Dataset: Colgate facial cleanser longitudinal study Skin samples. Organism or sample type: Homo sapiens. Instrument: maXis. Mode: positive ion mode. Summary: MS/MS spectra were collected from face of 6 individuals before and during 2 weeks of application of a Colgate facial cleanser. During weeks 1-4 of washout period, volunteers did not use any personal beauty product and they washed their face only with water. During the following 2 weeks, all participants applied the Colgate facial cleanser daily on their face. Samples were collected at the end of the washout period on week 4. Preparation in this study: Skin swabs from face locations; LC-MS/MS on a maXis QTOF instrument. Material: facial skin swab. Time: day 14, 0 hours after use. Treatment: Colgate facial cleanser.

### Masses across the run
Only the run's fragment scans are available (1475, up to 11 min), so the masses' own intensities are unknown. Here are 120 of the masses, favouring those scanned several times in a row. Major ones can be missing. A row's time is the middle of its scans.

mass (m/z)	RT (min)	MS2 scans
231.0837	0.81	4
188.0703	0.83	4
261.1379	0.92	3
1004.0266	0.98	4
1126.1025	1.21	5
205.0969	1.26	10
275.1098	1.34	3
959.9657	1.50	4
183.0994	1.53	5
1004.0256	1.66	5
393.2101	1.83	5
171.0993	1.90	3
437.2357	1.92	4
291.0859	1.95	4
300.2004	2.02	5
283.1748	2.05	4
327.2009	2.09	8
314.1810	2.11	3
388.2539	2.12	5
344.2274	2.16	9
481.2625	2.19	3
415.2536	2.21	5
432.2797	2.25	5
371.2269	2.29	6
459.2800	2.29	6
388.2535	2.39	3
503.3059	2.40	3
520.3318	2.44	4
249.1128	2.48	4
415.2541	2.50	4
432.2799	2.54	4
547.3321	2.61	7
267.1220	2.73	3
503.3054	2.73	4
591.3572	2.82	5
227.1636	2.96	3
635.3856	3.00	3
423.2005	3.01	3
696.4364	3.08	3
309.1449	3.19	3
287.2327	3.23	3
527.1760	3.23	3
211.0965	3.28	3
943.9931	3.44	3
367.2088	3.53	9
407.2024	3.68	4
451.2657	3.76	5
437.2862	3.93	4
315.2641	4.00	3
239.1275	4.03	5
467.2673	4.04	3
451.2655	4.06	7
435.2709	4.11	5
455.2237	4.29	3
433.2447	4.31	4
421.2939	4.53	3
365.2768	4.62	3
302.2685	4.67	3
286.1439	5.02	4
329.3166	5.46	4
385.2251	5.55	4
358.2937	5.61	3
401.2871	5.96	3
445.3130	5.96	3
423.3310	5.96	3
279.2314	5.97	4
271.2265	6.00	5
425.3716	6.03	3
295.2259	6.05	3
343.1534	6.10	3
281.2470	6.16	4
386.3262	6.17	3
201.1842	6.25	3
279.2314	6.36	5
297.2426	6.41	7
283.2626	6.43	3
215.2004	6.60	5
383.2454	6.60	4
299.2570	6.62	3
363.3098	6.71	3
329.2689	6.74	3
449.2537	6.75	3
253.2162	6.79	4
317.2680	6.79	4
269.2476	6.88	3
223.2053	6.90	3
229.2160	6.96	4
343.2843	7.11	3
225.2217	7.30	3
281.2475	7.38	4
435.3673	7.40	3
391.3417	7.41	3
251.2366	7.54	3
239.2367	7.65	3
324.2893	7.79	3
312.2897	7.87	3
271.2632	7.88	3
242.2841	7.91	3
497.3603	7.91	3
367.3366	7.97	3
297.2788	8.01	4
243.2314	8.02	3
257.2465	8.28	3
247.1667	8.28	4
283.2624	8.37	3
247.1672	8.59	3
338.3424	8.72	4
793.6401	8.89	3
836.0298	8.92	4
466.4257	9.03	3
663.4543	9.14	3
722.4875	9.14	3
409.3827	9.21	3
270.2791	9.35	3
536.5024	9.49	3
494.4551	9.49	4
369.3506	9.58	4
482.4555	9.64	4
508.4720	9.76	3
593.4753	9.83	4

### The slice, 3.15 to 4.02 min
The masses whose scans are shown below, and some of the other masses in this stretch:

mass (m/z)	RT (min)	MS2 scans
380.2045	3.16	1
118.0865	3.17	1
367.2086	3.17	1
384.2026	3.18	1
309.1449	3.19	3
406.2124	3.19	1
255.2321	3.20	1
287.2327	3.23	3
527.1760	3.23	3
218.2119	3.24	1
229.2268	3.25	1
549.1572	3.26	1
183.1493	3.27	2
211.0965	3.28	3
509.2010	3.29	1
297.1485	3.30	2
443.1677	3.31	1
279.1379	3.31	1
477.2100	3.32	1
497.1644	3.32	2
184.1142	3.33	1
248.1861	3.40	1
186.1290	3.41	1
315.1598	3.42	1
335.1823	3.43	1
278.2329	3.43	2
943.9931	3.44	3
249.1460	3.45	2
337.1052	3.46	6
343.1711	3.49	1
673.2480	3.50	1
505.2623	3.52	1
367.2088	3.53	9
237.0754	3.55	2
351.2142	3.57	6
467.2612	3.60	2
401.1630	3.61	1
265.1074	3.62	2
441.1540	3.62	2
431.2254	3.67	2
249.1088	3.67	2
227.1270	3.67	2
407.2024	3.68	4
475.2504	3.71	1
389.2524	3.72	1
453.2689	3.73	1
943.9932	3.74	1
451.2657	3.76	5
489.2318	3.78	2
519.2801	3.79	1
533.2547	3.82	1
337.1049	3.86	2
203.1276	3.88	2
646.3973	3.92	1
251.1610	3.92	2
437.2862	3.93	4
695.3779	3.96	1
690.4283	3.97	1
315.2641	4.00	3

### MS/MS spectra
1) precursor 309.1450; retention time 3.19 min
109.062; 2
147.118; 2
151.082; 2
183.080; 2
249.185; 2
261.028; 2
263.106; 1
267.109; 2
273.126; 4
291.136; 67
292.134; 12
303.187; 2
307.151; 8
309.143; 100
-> Tentative composition C15H21N2O5+. This spectrum alone may not be enough to confirm it. (p = 0.65).
Peaks:
m/z 291.136 C15H19N2O4+
m/z 309.143 C15H21N2O5+ precursor

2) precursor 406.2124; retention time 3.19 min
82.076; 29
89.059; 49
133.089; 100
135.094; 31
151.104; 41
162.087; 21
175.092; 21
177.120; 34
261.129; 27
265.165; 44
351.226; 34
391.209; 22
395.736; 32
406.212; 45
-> Small ions: 89.059 C4H9O2+. Possible markers: 89.059 (polyethylene glycol unit). Formula: undetermined. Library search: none.

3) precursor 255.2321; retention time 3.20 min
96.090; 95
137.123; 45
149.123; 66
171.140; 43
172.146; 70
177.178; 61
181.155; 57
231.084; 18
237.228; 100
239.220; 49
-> Composition C16H31O2+; not identified further. A better scan would help confirm this.

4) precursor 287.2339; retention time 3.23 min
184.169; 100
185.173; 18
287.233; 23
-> [M+H]+ of C15H30N2O3, probably carboxymethyl-dimethyl-[3-(octanoylamino)propyl]azanium, CCCCCCCC(=O)NCCC[N+](C)(C)CC(=O)[O-]. (p = 0.81).
Chance of each structure for C15H30N2O3 [M+H]+:
carboxymethyl-dimethyl-[3-(octanoylamino)propyl]azanium, CCCCCCCC(=O)NCCC[N+](C)(C)CC(=O)[O-] (0.81)
something else (0.19)
Peaks:
m/z 184.169 C11H22NO+
m/z 287.233 C15H31N2O3+ precursor

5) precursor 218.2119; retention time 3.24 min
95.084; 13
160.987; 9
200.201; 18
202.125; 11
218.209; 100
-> Ion C12H28NO2+, likely [M+H]+ of C12H27NO2; structure open. (p = 0.72).
Peaks:
m/z 95.084 C7H11+
m/z 200.201 C12H26NO+
m/z 218.209 C12H28NO2+ precursor

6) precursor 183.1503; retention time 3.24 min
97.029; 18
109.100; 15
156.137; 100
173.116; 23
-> Ion C10H19N2O+, likely [M+H]+ of C10H18N2O; structure open. A better scan would help confirm this. (p = 0.76).
Peaks:
m/z 109.100 C8H13+
m/z 156.137 C9H18NO+

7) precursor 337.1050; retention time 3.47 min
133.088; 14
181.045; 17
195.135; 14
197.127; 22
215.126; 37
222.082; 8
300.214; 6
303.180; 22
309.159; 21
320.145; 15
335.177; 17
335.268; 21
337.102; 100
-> Tentative composition C18H18NaO5+. This ion alone may not settle the call. Much of the strong signal is not assigned to this ion.

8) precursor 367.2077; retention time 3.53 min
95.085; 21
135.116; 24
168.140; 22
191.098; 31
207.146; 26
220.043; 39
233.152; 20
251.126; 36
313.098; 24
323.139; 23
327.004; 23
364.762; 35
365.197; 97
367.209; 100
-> Tentative composition C20H31O6+. A better scan would help confirm this.

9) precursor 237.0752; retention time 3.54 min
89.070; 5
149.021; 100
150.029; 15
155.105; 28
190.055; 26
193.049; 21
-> Composition C12H13O5+; not identified further. A better scan would help confirm this. Much of the strong signal is not assigned to this ion.

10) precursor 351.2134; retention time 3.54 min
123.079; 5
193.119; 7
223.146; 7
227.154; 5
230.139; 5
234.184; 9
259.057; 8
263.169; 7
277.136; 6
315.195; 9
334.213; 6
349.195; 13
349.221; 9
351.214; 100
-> Tentative composition C20H31O5+. A better scan would help confirm this.

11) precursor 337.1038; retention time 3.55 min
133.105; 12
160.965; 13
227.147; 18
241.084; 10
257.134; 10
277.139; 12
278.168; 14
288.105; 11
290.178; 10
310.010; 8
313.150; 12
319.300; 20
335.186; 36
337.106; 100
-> Tentative composition C18H18NaO5+. This ion alone may not settle the call.

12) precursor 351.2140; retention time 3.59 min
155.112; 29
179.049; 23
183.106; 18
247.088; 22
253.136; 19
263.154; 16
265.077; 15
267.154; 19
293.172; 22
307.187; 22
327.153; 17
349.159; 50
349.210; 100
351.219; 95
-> Tentative composition C20H31O5+. A better scan would help confirm this. Much of the strong signal is not assigned to this ion.

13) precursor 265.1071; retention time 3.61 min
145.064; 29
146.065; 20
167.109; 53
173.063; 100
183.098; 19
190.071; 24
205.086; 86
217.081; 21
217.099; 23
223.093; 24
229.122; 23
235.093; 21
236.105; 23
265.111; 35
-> Composition C14H17O5+; not identified further. A better scan would help confirm this. Much of the strong signal is not assigned to this ion.

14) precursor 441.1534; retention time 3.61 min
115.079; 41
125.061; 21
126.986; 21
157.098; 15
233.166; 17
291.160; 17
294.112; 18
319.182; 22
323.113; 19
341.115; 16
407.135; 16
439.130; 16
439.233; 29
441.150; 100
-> Tentative composition C22H26NaO8+. A better scan would help confirm this.

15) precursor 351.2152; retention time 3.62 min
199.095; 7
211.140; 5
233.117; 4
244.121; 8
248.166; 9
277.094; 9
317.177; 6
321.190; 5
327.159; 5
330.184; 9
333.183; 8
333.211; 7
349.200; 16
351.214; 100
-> Composition C20H31O5+; not identified further. A better scan would help confirm this.

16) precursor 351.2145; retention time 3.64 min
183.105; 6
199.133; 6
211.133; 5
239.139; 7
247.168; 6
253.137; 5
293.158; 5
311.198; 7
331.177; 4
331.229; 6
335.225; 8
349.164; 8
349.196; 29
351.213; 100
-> Composition C20H31O5+; not identified further. A better scan would help confirm this.

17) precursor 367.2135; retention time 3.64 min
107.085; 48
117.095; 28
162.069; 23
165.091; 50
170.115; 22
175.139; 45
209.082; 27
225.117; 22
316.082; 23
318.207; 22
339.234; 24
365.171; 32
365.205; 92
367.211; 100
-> Tentative composition C20H31O6+. A better scan would help confirm this. Much of the strong signal is not assigned to this ion.

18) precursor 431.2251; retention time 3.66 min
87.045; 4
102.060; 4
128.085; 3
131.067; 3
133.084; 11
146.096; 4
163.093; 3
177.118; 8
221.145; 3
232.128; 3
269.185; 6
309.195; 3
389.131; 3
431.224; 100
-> Tentative composition C19H36NaO9+. This ion alone may not settle the call.

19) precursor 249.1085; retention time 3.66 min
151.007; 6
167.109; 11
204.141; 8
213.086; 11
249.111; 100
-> Composition C12H18NaO4+; not identified further. A better scan would help confirm this.

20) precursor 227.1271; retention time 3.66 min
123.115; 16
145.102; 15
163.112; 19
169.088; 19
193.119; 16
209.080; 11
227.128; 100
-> Composition C12H19O4+; not identified further. A better scan would help confirm this.

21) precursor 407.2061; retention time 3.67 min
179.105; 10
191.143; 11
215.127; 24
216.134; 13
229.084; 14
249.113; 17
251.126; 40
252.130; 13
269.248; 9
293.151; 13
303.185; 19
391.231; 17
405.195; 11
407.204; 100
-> Tentative composition C22H31O7+. A better scan would help confirm this. (p = 0.71).
Peaks:
m/z 179.105 C11H15O2+
m/z 191.143 C13H19O+
m/z 215.127 C11H19O4+
m/z 229.084 C14H13O3+
m/z 249.113 C14H17O4+
m/z 251.126 C14H19O4+
m/z 293.151 C20H21O2+
m/z 407.204 C22H31O7+ precursor

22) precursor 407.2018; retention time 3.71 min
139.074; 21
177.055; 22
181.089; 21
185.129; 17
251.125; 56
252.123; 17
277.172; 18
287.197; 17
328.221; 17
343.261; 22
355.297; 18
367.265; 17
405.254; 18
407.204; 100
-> Tentative composition C22H31O7+. A better scan would help confirm this. Much of the strong signal is not assigned to this ion.

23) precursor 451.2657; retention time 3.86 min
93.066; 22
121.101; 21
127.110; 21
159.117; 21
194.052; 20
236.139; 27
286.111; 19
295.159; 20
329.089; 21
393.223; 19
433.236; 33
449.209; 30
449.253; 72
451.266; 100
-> Small ions: 159.117 C12H15+, 121.101 C9H13+. Formula: undetermined. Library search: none.

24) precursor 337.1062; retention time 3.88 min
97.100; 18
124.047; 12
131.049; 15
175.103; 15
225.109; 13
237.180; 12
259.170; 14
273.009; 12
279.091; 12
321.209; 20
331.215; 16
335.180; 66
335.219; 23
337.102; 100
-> Tentative composition C18H18NaO5+. This ion alone may not settle the call. Much of the strong signal is not assigned to this ion.

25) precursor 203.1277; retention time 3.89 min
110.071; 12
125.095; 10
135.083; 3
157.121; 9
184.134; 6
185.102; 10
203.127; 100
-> Tentative composition C10H19O4+. (p = 0.80).
Chance of each structure for C10H18O4 [M+H]+:
2-methoxycarbonyl-3-methyl-2-propan-2-ylbutanoic acid, COC(=O)C(C(=O)O)(C(C)C)C(C)C (0.11)
something else (0.89)
Peaks:
m/z 125.095 C8H13O+
m/z 157.121 C9H17O2+
m/z 203.127 C10H19O4+ precursor

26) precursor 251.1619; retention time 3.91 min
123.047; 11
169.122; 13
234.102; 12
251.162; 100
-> Composition C13H24NaO3+; not identified further. A better scan would help confirm this.

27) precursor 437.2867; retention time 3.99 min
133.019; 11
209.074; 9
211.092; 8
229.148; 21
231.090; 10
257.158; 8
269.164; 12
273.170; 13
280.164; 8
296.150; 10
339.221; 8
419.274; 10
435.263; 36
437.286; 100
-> Neutral losses: H2O to 419.274. Formula: undetermined. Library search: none.

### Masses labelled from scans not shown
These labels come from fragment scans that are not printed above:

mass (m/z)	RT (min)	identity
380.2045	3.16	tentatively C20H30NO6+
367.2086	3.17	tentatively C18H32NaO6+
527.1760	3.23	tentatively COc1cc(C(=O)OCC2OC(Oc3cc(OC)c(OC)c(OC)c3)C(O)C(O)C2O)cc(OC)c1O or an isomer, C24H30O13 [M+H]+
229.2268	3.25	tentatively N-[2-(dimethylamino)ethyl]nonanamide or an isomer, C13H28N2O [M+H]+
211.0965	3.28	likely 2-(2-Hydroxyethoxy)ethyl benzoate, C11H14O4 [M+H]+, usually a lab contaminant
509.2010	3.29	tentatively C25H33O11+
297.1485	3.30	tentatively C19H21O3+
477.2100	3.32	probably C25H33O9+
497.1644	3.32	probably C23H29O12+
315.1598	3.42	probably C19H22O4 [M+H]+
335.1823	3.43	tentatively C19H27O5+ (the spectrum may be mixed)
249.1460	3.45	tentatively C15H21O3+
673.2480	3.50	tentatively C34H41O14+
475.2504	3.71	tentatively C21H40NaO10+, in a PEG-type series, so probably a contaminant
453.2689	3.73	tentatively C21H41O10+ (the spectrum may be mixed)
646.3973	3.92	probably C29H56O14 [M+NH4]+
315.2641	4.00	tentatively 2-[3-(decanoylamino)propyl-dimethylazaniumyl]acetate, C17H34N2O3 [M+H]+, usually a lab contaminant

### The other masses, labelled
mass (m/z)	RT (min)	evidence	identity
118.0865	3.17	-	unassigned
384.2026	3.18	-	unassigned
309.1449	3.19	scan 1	tentatively C15H21N2O5+
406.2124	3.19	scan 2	unassigned
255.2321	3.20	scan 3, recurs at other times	probably C16H31O2+ (perhaps background, or a peak's tail)
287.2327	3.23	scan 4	likely carboxymethyl-dimethyl-[3-(octanoylamino)propyl]azanium, C15H30N2O3 [M+H]+, usually a lab contaminant
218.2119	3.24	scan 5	probably C12H27NO2 [M+H]+
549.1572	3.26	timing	probably [M+Na]+ of the molecule that gives 527.1760 (C24H30O13)
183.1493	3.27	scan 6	probably C10H18N2O [M+H]+
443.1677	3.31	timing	probably [2M+Na]+ of the molecule that gives 211.0965 (likely 2-(2-Hydroxyethoxy)ethyl benzoate), usually a lab contaminant
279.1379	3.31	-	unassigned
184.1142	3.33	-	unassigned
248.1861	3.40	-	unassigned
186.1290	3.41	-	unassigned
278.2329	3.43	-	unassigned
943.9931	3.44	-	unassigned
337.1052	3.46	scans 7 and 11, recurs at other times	tentatively C18H18NaO5+ (the spectrum may be mixed) (perhaps background, or a peak's tail)
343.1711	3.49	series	probably an ethoxylated polymer, one of a series with steps of C2H4O
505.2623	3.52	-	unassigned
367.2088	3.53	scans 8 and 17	tentatively C20H31O6+
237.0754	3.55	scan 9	probably C12H13O5+ (the spectrum may be mixed)
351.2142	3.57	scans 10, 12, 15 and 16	tentatively C20H31O5+
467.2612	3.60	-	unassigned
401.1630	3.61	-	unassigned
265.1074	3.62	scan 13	probably C14H17O5+ (the spectrum may be mixed)
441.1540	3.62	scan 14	tentatively C22H26NaO8+
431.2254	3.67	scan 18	tentatively C19H36NaO9+, in a PEG-type series, so probably a contaminant
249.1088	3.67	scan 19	probably C12H18NaO4+
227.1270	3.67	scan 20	probably C12H19O4+
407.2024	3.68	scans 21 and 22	tentatively C22H31O7+
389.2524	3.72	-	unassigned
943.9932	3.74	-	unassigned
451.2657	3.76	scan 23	unassigned
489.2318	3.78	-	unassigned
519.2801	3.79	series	probably an ethoxylated polymer, one of a series with steps of C2H4O
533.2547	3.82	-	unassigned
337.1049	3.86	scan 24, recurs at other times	tentatively C18H18NaO5+ (the spectrum may be mixed) (perhaps background, or a peak's tail)
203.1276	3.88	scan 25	tentatively C10H19O4+
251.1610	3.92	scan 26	probably C13H24NaO3+
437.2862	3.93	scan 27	unassigned
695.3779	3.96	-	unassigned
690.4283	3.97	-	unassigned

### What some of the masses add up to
- At 3.23 min, 2 masses probably come from one molecule, tentatively COc1cc(C(=O)OCC2OC(Oc3cc(OC)c(OC)c(OC)c3)C(O)C(O)C2O)cc(OC)c1O or an isomer (C24H30O13): 527.1760 [M+H]+ and 549.1572 [M+Na]+.
- At 3.28 min, 2 masses probably come from one molecule, likely 2-(2-Hydroxyethoxy)ethyl benzoate (C11H14O4), usually a lab contaminant: 211.0965 [M+H]+ and 443.1677 [2M+Na]+.